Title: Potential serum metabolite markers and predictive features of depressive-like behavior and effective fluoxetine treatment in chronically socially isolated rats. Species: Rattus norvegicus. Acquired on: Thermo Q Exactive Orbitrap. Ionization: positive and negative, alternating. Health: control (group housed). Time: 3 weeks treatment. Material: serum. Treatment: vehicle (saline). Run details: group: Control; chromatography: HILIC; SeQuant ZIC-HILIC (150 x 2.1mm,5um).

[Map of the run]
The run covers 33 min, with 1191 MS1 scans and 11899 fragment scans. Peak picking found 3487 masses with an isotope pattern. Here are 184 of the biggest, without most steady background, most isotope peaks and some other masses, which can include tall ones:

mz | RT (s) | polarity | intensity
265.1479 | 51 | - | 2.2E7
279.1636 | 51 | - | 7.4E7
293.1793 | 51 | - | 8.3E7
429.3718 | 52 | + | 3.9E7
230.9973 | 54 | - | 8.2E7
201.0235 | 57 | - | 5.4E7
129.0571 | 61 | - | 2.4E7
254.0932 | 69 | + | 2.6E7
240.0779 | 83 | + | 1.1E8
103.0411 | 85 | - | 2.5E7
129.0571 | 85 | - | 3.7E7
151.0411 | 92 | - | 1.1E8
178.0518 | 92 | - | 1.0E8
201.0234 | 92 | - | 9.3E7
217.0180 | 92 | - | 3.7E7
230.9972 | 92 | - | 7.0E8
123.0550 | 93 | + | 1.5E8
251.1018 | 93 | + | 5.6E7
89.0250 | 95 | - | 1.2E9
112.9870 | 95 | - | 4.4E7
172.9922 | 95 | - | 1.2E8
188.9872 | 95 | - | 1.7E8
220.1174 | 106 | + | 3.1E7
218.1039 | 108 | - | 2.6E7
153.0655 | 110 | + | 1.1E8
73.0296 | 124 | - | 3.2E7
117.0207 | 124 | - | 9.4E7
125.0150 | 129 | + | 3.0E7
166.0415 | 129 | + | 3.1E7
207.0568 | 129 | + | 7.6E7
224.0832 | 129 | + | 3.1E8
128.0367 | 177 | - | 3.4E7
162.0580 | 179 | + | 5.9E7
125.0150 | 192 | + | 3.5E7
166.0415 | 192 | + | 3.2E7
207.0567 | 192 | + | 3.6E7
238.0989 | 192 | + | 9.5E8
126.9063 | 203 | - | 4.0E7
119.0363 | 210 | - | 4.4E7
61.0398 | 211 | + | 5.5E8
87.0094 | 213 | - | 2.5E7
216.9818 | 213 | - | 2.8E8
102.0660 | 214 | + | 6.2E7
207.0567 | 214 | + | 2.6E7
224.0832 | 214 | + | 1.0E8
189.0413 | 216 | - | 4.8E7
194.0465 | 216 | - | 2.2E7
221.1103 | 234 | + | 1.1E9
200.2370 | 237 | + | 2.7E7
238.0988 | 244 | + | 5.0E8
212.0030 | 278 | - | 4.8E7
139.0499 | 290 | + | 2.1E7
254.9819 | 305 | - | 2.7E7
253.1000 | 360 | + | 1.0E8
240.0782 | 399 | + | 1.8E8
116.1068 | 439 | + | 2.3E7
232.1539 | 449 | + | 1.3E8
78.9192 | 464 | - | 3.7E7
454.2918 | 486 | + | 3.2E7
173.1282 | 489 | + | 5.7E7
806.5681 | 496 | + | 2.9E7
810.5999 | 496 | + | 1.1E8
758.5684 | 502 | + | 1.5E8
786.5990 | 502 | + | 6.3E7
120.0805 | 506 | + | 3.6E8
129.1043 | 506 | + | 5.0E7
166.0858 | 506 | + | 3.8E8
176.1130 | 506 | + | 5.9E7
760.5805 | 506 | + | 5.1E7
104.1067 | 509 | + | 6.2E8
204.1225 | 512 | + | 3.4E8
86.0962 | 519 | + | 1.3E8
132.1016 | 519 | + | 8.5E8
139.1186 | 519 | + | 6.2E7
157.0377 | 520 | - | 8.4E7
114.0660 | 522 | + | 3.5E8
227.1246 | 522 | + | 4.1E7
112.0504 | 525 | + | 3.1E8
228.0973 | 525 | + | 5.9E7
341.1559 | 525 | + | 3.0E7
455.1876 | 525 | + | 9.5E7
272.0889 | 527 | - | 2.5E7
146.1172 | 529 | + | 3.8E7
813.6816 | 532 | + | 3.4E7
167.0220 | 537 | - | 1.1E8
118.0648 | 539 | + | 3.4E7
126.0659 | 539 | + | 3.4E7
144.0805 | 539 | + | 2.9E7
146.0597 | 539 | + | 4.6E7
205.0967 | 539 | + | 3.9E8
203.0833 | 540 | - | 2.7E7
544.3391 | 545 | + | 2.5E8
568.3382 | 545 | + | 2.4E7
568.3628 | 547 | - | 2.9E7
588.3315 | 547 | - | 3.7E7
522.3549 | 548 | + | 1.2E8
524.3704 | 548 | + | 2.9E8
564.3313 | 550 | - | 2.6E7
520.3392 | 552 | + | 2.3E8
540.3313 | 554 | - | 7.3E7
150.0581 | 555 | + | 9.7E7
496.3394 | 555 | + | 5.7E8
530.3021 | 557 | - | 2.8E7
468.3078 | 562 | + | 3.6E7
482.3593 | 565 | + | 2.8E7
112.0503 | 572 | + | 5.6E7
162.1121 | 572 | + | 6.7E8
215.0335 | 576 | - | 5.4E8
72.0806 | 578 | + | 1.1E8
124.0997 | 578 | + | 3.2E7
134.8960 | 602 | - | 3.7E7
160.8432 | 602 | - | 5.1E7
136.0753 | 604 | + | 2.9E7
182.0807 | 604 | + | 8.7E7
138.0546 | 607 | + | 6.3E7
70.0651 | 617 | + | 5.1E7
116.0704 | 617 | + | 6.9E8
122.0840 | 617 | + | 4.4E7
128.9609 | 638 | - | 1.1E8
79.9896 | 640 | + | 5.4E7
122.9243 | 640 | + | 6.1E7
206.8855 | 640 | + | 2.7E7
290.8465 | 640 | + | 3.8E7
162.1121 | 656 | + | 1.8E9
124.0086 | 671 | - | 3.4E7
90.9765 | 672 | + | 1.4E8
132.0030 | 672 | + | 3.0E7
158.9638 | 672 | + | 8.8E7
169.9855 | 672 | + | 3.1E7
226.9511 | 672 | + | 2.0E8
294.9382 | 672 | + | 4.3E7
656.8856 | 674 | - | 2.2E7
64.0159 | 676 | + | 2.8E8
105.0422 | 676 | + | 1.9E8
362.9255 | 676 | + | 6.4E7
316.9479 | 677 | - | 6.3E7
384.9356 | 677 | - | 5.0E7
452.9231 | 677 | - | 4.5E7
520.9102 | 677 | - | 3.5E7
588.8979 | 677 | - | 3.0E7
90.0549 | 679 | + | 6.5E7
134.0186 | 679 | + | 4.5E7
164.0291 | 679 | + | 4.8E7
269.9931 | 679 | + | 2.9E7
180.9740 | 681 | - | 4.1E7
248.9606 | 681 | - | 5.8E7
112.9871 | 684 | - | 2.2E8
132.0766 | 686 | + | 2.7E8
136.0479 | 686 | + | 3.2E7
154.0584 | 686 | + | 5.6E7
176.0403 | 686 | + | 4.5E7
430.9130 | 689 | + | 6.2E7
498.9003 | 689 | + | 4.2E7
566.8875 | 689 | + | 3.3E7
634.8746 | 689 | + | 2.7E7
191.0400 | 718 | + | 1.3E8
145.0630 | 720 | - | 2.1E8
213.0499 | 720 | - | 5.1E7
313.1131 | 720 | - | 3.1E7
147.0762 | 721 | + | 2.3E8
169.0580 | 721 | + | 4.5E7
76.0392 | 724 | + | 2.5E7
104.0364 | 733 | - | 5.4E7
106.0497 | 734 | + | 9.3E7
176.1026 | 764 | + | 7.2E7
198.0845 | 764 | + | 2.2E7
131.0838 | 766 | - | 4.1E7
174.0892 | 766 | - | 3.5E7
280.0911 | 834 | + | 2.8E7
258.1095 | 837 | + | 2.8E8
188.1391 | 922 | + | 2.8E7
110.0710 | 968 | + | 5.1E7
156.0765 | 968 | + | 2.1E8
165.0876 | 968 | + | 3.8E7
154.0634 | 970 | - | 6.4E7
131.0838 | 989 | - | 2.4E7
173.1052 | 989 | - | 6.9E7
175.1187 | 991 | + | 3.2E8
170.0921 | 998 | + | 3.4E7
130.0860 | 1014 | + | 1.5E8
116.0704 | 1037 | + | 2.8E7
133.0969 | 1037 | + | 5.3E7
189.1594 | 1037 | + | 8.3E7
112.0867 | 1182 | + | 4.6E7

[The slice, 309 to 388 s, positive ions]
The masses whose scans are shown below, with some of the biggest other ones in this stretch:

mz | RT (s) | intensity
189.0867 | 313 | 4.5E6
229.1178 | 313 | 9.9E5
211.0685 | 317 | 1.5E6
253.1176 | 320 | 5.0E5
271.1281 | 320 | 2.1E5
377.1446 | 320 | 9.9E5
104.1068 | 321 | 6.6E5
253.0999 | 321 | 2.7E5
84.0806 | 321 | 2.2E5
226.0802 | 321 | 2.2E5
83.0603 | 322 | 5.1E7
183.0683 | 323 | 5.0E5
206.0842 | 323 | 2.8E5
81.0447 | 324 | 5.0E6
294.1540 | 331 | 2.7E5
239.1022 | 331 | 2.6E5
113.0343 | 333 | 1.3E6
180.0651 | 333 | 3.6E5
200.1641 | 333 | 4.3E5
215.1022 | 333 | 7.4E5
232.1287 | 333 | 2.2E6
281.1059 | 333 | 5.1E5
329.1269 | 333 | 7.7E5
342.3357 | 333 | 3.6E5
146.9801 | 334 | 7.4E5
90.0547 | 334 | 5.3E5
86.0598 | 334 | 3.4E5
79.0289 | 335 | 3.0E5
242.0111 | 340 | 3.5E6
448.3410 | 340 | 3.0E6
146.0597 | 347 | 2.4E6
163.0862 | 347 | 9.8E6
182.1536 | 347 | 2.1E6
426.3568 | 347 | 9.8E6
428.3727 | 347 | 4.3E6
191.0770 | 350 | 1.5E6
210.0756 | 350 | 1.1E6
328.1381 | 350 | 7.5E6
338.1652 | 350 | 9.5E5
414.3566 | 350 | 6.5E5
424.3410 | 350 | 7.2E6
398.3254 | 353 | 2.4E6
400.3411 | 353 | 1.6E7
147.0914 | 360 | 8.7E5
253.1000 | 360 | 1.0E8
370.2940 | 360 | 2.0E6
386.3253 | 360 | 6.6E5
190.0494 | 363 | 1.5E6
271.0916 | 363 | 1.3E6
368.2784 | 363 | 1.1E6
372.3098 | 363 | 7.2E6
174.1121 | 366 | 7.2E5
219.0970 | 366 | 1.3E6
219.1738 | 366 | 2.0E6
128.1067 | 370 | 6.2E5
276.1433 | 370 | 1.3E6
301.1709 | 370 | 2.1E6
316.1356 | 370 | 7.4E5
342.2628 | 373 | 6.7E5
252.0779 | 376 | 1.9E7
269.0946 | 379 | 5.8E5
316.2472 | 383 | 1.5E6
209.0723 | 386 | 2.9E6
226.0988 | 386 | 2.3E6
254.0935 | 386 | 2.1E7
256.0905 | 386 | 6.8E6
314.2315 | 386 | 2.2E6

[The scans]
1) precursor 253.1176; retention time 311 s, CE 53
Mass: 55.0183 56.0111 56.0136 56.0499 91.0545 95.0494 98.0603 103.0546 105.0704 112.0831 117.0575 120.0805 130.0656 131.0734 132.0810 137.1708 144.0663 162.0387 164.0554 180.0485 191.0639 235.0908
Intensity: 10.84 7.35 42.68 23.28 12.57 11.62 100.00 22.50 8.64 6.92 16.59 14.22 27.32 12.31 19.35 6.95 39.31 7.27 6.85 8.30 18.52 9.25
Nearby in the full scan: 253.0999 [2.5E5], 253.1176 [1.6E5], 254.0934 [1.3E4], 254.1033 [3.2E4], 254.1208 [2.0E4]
Tentative composition C12H17N2O4+. (p = 0.87) The spectrum may be mixed.
Assigned peaks:
- 55.0183 C3H3O+
- 56.0136 C2H2NO+
- 56.0499 C3H6N+
- 91.0545 C7H7+
- 95.0494 C6H7O+
- 98.0603 C5H8NO+
- 103.0546 C8H7+
- 105.0704 C8H9+
- 117.0575 C8H7N+•
- 120.0805 C8H10N+
- 130.0656 C9H8N+
- 131.0734 C9H9N+•
- 132.0810 C9H10N+
- 144.0663 C6H10NO3+

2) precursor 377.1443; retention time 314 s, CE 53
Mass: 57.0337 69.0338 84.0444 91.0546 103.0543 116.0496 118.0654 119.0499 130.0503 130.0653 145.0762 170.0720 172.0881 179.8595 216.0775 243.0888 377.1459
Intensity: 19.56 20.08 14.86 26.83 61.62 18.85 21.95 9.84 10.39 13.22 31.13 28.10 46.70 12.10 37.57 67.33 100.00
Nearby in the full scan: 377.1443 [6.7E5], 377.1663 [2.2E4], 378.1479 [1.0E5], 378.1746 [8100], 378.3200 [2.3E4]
Likely Riboflavin, Cc1cc2nc3c(=O)[nH]c(=O)nc-3n(CC(O)C(O)C(O)CO)c2cc1C (C17H20N4O6, [M+H]+). (p = 0.86). Likely class: Pteridines and derivatives.
Assigned peaks:
- 57.0337 C3H5O+
- 69.0338 C4H5O+
- 84.0444 C4H6NO+
- 91.0546 C7H7+
- 103.0543 C8H7+
- 116.0496 C8H6N+
- 118.0654 C8H8N+
- 119.0499 C8H7O+
- 130.0503 C5H8NO3+
- 130.0653 C9H8N+
- 145.0762 C9H9N2+
- 170.0720 C10H8N3+
- 172.0881 C10H10N3+
- 216.0775 C11H10N3O2+
- 243.0888 C12H11N4O2+ (*n1c2nc(=O)[nH]c(=O)c-2nc2cc(C)c(C)cc21)
- 377.1459 C17H21N4O6+ (precursor)
Candidates for C17H20N4O6 [M+H]+, with the chance of each:
- Riboflavin, Cc1cc2nc3c(=O)[nH]c(=O)nc-3n(CC(O)C(O)C(O)CO)c2cc1C: 0.86
- none of these: 0.14

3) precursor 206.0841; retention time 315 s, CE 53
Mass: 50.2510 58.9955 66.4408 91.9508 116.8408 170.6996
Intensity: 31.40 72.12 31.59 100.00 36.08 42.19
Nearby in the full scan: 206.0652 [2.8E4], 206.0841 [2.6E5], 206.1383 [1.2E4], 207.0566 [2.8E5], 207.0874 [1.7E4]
Tentative composition C8H16NO3S+. A better scan would help confirm this. Some main peaks are unassigned, so the spectrum may be mixed.

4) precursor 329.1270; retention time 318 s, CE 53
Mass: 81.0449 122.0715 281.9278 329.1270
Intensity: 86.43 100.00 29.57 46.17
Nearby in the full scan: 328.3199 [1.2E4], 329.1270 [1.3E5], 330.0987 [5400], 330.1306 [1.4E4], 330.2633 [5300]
Tentative composition C13H21N4O4S+. (p = 0.53).
Assigned peaks:
- 81.0449 C4H5N2+
- 122.0715 C6H8N3+
- 329.1270 C13H21N4O4S+ (precursor)

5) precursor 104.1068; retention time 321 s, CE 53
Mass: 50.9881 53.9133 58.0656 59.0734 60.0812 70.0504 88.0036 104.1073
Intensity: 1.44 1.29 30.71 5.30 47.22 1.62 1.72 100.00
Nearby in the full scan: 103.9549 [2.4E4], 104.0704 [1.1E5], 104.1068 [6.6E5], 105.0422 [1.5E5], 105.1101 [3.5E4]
[M]+ of C5H14NO; a weak lead is Choline, C[N+](C)(C)CCO or something close to it. (p = 0.61). Likely class: Organonitrogen compounds.
Assigned peaks:
- 58.0656 C3H8N+
- 60.0812 C3H10N+
- 104.1073 C5H14NO+ (precursor)
Candidates for C5H14NO [M]+, with the chance of each:
- Choline, C[N+](C)(C)CCO: 0.45
- none of these: 0.55

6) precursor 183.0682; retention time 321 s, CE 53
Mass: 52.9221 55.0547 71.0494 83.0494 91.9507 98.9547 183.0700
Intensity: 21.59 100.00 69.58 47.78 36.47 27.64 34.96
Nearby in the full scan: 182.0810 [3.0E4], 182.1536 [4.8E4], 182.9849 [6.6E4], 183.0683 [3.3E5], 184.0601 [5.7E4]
Tentative composition C6H15O4S+. (p = 0.74).
Assigned peaks:
- 55.0547 C4H7+
- 71.0494 C4H7O+
- 83.0494 C5H7O+
- 183.0700 C6H15O4S+ (precursor)

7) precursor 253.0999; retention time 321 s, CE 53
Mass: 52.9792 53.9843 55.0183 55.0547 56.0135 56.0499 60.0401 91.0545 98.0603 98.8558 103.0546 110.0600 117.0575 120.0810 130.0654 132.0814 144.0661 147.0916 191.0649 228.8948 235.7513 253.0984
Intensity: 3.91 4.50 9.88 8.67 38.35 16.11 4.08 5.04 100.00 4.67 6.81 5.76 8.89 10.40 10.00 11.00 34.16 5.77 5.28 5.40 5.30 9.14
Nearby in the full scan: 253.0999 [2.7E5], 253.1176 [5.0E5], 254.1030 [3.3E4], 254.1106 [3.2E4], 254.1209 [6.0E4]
Tentative composition C12H17N2O2S+. (p = 0.73) The spectrum may be mixed.
Assigned peaks:
- 55.0183 C3H3O+
- 55.0547 C4H7+
- 56.0135 C2H2NO+
- 56.0499 C3H6N+
- 91.0545 C7H7+
- 98.0603 C5H8NO+
- 103.0546 C8H7+
- 110.0600 C6H8NO+
- 120.0810 C8H10N+
- 130.0654 C9H8N+
- 132.0814 C9H10N+
- 147.0916 C9H11N2+
- 191.0649 C10H11N2S+
- 253.0984 C12H17N2O2S+ (precursor)

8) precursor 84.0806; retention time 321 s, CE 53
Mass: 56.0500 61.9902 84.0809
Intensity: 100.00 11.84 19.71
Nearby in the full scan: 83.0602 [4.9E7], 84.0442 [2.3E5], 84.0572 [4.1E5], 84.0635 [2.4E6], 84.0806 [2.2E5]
The ion is C5H10N+. A better scan would help confirm this. (p = 0.98) The spectrum may be mixed.
Assigned peaks:
- 56.0500 C3H6N+
- 84.0809 C5H10N+ (precursor)
Candidates, with the chance of each:
- Pentanenitrile, CCCCC#N as [M+H]+: 0.10
- piperidin-2-ol, OC1CCCCN1 as [M+H-H2O]+: 0.03
- piperidin-4-ol, OC1CCNCC1 as [M+H-H2O]+: 0.03
- Prolinol, OCC1CCCN1 as [M+H-H2O]+: 0.03
- Pentanamide, CCCCC(N)=O as [M+H-H2O]+: 0.03
- none of these: 0.78

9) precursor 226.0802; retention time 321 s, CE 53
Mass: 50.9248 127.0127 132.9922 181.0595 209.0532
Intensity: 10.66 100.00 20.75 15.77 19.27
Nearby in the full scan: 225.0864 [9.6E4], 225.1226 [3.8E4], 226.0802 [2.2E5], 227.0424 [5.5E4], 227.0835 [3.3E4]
Tentative composition C12H15ClNO+. The selected precursor is its M+2 isotope peak.

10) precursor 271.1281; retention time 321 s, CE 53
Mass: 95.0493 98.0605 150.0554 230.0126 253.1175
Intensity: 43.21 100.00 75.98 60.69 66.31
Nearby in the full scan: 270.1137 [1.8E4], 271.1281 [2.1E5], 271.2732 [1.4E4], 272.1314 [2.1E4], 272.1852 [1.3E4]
Tentative composition C12H19N2O5+. (p = 0.77).
Assigned peaks:
- 95.0493 C6H7O+
- 98.0605 C5H8NO+
- 150.0554 C8H8NO2+
Candidates for C12H18N2O5 [M+H]+, with the chance of each:
- C#CCNC(=O)CC1OC(CNC(C)=O)C(O)C1O: 0.12
- none of these: 0.88

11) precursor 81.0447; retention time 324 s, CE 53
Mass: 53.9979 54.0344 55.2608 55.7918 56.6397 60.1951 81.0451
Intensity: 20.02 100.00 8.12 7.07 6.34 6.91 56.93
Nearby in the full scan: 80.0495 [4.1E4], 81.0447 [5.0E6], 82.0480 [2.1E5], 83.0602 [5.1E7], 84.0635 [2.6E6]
Likely formula C4H4N2 ([M+H]+, ion C4H5N2+). (p = 0.88).
Assigned peaks:
- 54.0344 C3H4N+
- 81.0451 C4H5N2+ (precursor)
Candidates for C4H4N2 [M+H]+, with the chance of each:
- Pyrimidine, c1cncnc1: 0.29
- Pyridazine, c1ccnnc1: 0.07
- Pyrazine, c1cnccn1: 0.07
- none of these: 0.57

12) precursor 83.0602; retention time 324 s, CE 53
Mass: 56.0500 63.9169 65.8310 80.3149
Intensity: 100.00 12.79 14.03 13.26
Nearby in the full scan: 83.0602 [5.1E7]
The ion is C4H7N2+. A better scan would help confirm this. (p = 0.98).
Assigned peaks:
- 56.0500 C3H6N+
Candidates for C4H6N2 [M+H]+, with the chance of each:
- Fomepizole, Cc1cn[nH]c1: 0.19
- 1-Methylimidazole, Cn1ccnc1: 0.05
- none of these: 0.76

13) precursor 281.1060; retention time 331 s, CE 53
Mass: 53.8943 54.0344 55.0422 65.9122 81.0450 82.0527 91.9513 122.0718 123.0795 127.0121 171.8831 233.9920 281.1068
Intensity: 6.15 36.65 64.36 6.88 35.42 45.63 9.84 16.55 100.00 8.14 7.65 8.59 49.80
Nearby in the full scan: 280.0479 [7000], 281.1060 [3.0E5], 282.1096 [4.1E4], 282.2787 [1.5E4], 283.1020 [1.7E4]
Likely formula C12H16N4O2S ([M+H]+, ion C12H17N4O2S+). (p = 0.73).
Assigned peaks:
- 54.0344 C3H4N+
- 81.0450 C4H5N2+
- 122.0718 C6H8N3+
- 123.0795 C6H9N3+•
- 281.1068 C12H17N4O2S+ (precursor)
Candidates for C12H16N4O2S [M+H]+, with the chance of each:
- Cc1ncc(Cn2c(C)c(CCO)sc2=O)c(N)n1: 0.50
- none of these: 0.50

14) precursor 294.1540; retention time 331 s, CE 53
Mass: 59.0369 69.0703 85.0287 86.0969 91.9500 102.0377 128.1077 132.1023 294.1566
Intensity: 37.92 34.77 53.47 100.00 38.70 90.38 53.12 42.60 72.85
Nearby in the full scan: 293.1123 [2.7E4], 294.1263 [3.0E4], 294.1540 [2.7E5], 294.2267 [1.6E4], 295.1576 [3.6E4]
Likely formula C12H23NO7 ([M+H]+, ion C12H24NO7+). (p = 0.82).
Assigned peaks:
- 69.0703 C5H9+
- 85.0287 C4H5O2+
- 86.0969 C5H12N+
- 128.1077 C7H14NO+
- 132.1023 C6H14NO2+
- 294.1566 C12H24NO7+ (precursor)

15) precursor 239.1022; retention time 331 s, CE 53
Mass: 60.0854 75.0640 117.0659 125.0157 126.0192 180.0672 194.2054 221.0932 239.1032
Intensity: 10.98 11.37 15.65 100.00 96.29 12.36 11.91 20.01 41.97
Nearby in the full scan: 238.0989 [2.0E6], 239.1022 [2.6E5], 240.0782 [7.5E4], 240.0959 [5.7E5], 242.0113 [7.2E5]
The ion is C13H17ClNO+. The selected precursor is its M+1 isotope peak.

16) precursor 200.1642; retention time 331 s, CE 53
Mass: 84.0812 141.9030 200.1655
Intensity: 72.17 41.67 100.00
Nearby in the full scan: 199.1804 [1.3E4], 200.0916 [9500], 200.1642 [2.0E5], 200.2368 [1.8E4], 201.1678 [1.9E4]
The ion is C11H22NO2+. A better scan would help confirm this. (p = 0.93).
Assigned peaks:
- 84.0812 C5H10N+
- 200.1655 C11H22NO2+ (precursor)

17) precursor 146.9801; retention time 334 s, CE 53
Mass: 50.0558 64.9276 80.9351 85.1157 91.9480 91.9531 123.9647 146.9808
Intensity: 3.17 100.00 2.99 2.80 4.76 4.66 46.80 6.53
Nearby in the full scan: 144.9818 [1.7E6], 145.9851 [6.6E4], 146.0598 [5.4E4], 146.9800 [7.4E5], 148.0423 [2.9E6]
Reads as inorganic or metal-containing ion. (p = 0.65)

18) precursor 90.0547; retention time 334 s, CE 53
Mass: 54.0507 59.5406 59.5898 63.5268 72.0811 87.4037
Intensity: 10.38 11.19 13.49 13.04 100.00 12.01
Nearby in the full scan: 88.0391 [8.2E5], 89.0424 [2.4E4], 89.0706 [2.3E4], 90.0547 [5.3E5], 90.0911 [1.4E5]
The ion is C3H8NO2+. A better scan would help confirm this. Some main peaks are unassigned, so the spectrum may be mixed.

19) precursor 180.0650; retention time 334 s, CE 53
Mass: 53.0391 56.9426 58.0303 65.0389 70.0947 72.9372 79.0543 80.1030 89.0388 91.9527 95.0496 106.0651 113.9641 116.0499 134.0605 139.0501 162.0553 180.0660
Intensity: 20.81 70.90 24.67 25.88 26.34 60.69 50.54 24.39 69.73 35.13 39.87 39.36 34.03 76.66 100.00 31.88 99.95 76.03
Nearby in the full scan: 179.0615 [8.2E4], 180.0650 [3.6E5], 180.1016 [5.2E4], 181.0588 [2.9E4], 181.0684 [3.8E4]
Likely formula C9H9NO3 ([M+H]+, ion C9H10NO3+). (p = 0.84).
Assigned peaks:
- 53.0391 C4H5+
- 65.0389 C5H5+
- 79.0543 C6H7+
- 89.0388 C7H5+
- 95.0496 C6H7O+
- 106.0651 C7H8N+
- 116.0499 C8H6N+
- 134.0605 C8H8NO+
- 162.0553 C9H8NO2+
- 180.0660 C9H10NO3+ (precursor)

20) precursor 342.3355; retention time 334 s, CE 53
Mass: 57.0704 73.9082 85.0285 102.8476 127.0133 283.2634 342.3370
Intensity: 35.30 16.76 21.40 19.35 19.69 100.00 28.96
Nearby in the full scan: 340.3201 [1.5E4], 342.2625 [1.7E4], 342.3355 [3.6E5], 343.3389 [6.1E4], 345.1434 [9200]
[M]+ of C21H44NO2; a weak lead is hexadecanoylcholine, CCCCCCCCCCCCCCCC(=O)OCC[N+](C)(C)C or something close to it. (p = 0.51).
Assigned peaks:
- 57.0704 C4H9+
- 85.0285 C4H5O2+
- 283.2634 C18H35O2+
- 342.3370 C21H44NO2+ (precursor)
Candidates for C21H44NO2 [M]+, with the chance of each:
- hexadecanoylcholine, CCCCCCCCCCCCCCCC(=O)OCC[N+](C)(C)C: 0.37
- none of these: 0.63

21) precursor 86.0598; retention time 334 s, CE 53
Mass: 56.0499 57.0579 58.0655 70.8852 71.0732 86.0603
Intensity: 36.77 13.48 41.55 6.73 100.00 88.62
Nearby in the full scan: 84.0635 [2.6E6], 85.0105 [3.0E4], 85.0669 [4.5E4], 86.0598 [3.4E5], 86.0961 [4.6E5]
Likely formula C4H7NO ([M+H]+, ion C4H8NO+). The spectrum may be mixed.

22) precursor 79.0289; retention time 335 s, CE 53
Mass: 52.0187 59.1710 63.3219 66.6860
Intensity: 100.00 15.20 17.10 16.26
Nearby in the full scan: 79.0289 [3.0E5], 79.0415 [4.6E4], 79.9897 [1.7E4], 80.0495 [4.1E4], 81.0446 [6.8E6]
Likely formula C4H2N2 ([M+H]+, ion C4H3N2+). A better scan would help confirm this. (p = 0.77).
Assigned peaks:
- 52.0187 C3H2N+

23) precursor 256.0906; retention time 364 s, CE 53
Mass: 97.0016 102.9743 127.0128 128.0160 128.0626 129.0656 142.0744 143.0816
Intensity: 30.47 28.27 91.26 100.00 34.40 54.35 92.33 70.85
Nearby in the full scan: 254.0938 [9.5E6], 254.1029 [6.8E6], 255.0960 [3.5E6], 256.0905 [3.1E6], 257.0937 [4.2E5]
Tentative composition C13H17ClNO2+. The selected precursor is its M+2 isotope peak.

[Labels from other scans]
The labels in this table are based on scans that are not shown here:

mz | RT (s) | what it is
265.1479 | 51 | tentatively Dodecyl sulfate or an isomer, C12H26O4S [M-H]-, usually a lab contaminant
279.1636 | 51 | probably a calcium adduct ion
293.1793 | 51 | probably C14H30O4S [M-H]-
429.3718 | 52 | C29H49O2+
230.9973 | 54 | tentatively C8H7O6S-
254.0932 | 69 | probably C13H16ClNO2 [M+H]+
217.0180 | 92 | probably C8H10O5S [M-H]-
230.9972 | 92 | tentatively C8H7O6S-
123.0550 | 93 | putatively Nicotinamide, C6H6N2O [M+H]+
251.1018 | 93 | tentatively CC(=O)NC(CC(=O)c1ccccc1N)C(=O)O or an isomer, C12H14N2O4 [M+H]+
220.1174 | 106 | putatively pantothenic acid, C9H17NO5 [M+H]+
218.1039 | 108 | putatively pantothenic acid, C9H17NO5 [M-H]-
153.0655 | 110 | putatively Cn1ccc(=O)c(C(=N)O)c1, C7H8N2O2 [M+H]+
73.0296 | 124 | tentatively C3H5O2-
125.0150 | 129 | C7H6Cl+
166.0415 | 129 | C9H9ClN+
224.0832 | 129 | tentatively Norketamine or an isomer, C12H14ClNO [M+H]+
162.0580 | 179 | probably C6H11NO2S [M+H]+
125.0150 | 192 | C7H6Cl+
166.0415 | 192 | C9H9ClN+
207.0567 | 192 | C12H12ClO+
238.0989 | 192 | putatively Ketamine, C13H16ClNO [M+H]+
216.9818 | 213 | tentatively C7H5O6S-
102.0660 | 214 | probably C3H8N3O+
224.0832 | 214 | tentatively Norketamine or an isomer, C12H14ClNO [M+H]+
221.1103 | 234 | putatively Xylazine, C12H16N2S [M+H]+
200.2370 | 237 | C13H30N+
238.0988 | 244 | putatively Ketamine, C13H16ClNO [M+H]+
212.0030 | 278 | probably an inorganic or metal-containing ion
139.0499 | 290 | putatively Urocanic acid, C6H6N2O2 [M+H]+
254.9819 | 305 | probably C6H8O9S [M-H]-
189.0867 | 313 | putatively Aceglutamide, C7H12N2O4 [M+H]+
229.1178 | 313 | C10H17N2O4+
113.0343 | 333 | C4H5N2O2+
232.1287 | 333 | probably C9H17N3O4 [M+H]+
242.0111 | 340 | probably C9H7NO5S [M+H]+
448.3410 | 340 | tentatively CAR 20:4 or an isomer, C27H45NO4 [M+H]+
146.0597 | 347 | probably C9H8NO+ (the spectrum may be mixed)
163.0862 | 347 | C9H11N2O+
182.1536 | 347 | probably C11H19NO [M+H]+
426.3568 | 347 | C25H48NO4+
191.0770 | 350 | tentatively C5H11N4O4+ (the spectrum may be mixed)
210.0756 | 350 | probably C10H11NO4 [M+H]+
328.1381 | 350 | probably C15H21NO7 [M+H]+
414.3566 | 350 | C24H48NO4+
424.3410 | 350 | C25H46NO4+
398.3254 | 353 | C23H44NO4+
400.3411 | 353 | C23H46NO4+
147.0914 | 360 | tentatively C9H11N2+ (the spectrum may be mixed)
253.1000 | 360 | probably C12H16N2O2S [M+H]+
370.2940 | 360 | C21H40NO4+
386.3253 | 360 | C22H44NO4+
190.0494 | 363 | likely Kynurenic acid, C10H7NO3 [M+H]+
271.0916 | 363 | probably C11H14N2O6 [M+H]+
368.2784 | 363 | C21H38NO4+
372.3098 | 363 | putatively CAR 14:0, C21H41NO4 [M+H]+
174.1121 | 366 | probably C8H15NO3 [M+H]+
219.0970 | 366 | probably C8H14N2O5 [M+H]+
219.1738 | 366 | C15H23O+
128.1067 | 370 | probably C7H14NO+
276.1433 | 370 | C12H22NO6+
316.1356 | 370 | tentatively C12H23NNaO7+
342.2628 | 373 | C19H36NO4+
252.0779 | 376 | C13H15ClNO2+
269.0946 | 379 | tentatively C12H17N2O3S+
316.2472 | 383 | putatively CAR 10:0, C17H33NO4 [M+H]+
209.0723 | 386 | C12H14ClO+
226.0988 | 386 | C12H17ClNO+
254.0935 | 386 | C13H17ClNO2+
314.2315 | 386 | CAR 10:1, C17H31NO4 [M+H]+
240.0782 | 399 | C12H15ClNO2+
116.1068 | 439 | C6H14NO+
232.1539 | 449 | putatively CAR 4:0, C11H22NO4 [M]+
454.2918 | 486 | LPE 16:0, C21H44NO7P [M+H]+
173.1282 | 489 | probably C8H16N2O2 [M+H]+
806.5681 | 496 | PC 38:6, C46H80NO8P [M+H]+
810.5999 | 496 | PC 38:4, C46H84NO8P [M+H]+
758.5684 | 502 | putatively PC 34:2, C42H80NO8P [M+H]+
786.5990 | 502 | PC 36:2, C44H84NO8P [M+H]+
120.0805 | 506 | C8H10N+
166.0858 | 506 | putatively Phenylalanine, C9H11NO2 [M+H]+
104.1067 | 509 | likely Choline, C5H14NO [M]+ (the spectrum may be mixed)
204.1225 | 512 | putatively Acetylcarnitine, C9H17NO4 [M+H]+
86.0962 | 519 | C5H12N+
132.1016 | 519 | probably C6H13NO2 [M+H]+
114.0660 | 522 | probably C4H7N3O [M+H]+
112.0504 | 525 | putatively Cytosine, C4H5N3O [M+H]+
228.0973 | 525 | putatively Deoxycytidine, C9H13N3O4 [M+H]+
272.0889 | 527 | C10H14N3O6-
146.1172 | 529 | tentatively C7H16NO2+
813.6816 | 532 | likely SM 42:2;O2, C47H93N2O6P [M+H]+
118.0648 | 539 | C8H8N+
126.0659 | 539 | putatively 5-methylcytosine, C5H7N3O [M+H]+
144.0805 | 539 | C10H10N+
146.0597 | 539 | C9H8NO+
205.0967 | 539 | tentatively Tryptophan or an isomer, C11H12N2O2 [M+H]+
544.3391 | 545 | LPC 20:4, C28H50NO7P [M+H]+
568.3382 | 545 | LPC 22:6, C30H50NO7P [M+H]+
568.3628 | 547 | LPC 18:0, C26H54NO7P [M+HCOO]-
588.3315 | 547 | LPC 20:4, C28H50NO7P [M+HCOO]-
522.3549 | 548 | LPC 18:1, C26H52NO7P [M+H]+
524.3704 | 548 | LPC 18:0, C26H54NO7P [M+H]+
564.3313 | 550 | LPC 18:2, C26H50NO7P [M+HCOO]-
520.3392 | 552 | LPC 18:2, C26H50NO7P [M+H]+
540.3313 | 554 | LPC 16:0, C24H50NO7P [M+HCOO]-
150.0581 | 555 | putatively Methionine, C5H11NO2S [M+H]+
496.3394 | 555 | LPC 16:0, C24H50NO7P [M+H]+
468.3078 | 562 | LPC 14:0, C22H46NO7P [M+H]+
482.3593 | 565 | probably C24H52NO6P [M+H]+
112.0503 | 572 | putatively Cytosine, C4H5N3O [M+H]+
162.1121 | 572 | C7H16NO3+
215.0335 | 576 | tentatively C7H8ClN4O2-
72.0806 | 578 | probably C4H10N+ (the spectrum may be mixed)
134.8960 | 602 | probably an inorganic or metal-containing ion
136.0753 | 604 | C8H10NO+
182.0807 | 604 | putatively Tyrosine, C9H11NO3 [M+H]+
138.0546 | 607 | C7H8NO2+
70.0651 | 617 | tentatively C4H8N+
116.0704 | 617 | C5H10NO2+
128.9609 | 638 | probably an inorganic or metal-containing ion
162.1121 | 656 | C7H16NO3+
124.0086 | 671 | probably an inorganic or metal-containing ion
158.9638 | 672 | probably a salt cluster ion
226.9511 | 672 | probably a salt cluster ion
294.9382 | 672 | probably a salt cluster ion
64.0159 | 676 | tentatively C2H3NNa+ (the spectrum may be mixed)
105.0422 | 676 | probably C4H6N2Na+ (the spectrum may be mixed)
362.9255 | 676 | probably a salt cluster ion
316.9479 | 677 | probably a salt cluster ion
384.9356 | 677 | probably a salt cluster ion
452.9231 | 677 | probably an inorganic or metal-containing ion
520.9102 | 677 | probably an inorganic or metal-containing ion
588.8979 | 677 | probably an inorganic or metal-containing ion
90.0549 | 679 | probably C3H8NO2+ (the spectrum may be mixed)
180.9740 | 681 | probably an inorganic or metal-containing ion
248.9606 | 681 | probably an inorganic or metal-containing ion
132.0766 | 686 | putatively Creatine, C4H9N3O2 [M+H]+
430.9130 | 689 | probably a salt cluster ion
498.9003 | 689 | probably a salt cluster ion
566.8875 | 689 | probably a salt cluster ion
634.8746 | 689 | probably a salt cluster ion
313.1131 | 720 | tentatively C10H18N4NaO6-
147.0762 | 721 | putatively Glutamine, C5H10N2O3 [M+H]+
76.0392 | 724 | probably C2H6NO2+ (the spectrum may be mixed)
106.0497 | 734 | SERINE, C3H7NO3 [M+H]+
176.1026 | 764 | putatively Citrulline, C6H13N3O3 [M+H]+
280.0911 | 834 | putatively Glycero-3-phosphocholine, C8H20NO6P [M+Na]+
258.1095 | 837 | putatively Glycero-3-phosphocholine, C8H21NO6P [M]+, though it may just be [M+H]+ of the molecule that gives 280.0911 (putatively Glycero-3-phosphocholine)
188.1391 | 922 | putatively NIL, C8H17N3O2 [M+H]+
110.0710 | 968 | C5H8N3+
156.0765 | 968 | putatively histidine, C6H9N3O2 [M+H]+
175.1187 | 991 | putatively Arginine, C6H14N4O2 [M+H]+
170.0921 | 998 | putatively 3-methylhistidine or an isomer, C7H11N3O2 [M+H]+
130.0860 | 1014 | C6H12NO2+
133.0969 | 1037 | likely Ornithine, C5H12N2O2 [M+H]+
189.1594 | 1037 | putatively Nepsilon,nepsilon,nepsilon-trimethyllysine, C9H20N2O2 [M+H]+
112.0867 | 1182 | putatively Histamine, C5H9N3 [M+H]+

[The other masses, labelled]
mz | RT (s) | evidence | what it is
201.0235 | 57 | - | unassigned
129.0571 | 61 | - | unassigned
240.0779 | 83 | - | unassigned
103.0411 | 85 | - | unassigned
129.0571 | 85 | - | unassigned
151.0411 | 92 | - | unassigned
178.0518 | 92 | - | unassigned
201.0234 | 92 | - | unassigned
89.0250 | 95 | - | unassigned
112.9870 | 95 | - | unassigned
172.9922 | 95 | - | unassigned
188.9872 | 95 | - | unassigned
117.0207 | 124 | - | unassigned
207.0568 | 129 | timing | probably [M+H-NH3]+ of the molecule that gives 224.0832 (tentatively Norketamine or an isomer)
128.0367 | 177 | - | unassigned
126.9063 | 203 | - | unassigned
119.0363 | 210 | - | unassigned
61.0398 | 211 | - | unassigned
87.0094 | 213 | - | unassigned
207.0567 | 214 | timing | probably [M+H-NH3]+ of the molecule that gives 224.0832 (tentatively Norketamine or an isomer)
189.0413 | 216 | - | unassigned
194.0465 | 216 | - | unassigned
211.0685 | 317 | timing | probably [M+Na]+ of the molecule that gives 189.0867 (putatively Aceglutamide)
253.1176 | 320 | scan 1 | tentatively C12H17N2O4+ (the spectrum may be mixed)
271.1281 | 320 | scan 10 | tentatively C12H19N2O5+
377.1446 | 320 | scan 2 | likely Riboflavin, C17H20N4O6 [M+H]+
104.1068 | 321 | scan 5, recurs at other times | tentatively Choline or an isomer, C5H14NO [M]+ (perhaps background, or a peak's tail)
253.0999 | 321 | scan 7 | tentatively C12H17N2O2S+ (the spectrum may be mixed)
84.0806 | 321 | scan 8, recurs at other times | probably C5H10N+ (the spectrum may be mixed) (perhaps background, or a peak's tail)
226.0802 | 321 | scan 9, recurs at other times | perhaps an isotope peak of C12H15ClNO+ (perhaps background, or a peak's tail)
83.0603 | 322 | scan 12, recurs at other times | probably C4H7N2+ (perhaps background, or a peak's tail)
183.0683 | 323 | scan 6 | tentatively C6H15O4S+
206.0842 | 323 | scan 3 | tentatively C8H16NO3S+ (the spectrum may be mixed)
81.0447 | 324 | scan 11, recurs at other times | probably C4H4N2 [M+H]+ (perhaps background, or a peak's tail)
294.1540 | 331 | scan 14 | probably C12H23NO7 [M+H]+
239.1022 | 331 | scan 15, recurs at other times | perhaps an isotope peak of C13H17ClNO+ (perhaps background, or a peak's tail)
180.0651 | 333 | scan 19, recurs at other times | probably C9H9NO3 [M+H]+ (perhaps background, or a peak's tail)
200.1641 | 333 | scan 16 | probably C11H22NO2+
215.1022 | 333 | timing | probably [M+H-NH3]+ of the molecule that gives 232.1287 (C9H17N3O4)
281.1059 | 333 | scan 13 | probably C12H16N4O2S [M+H]+
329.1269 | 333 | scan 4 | tentatively C13H21N4O4S+
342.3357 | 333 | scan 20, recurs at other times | tentatively hexadecanoylcholine or an isomer, C21H44NO2 [M]+ (perhaps background, or a peak's tail)
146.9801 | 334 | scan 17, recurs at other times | probably an inorganic or metal-containing ion (perhaps background, or a peak's tail)
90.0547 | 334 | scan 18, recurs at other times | probably C3H8NO2+ (the spectrum may be mixed) (perhaps background, or a peak's tail)
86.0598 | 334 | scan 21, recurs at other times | probably C4H7NO [M+H]+ (the spectrum may be mixed) (perhaps background, or a peak's tail)
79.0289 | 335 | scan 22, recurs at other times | probably C4H2N2 [M+H]+ (perhaps background, or a peak's tail)
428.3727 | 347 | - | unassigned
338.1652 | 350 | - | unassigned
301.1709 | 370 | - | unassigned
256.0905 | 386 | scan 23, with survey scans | probably an isotope peak of 254.0935
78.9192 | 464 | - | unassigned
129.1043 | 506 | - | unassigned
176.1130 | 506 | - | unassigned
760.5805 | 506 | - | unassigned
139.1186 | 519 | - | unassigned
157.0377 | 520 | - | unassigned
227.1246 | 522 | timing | probably [2M+H]+ of the molecule that gives 114.0660 (C4H7N3O)
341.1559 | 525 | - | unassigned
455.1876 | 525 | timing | probably [2M+H]+ of the molecule that gives 228.0973 (putatively Deoxycytidine)
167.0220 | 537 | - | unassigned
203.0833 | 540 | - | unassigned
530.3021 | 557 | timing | probably [M+Cl]- of the molecule that gives 540.3313 (LPC 16:0)
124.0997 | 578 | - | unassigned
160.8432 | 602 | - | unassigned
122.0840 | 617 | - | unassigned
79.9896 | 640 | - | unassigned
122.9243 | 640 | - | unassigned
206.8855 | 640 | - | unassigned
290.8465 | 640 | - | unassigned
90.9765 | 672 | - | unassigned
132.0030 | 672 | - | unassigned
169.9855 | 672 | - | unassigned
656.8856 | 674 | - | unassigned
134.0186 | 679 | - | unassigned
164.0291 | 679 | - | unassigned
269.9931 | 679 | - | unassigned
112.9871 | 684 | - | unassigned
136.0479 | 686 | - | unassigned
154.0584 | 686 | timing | probably [M+Na]+ of the molecule that gives 132.0766 (putatively Creatine)
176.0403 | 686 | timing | probably [M+2Na-H]+ of the molecule that gives 132.0766 (putatively Creatine)
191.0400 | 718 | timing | probably [M+2Na-H]+ of the molecule that gives 147.0762 (putatively Glutamine)
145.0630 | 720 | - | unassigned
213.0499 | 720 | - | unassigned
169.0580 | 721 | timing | probably [M+Na]+ of the molecule that gives 147.0762 (putatively Glutamine)
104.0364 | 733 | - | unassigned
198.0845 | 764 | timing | probably [M+Na]+ of the molecule that gives 176.1026 (putatively Citrulline)
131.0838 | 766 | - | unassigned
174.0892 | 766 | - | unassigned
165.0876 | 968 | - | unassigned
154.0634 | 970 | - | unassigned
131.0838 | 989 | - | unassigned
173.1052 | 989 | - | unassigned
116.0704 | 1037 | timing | probably [M+H-NH3]+ of the molecule that gives 133.0969 (likely Ornithine)

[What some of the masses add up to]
- At 129 s, 2 masses probably come from one molecule, tentatively Norketamine or an isomer (C12H14ClNO): 224.0832 [M+H]+ and 207.0568 [M+H-NH3]+.
- At 214 s, 2 masses probably come from one molecule, tentatively Norketamine or an isomer (C12H14ClNO): 224.0832 [M+H]+ and 207.0567 [M+H-NH3]+.
- At 313 s, 2 masses probably come from one molecule, putatively Aceglutamide (C7H12N2O4): 189.0867 [M+H]+ and 211.0685 [M+Na]+.
- At 333 s, 2 masses probably come from one molecule, C9H17N3O4: 232.1287 [M+H]+ and 215.1022 [M+H-NH3]+.
- At 522 s, 2 masses probably come from one molecule, C4H7N3O: 114.0660 [M+H]+ and 227.1246 [2M+H]+.
- At 525 s, 2 masses probably come from one molecule, putatively Deoxycytidine (C9H13N3O4): 228.0973 [M+H]+ and 455.1876 [2M+H]+.
- At 554 s, 2 masses probably come from one molecule, LPC 16:0 (C24H50NO7P): 540.3313 [M+HCOO]- and 530.3021 [M+Cl]-.
- At 686 s, 3 masses probably come from one molecule, putatively Creatine (C4H9N3O2): 132.0766 [M+H]+, 154.0584 [M+Na]+ and 176.0403 [M+2Na-H]+.
- At 721 s, 3 masses probably come from one molecule, putatively Glutamine (C5H10N2O3): 147.0762 [M+H]+, 169.0580 [M+Na]+ and 191.0400 [M+2Na-H]+.
- At 764 s, 2 masses probably come from one molecule, putatively Citrulline (C6H13N3O3): 176.1026 [M+H]+ and 198.0845 [M+Na]+.
- At 1037 s, 2 masses probably come from one molecule, likely Ornithine (C5H12N2O2): 133.0969 [M+H]+ and 116.0704 [M+H-NH3]+.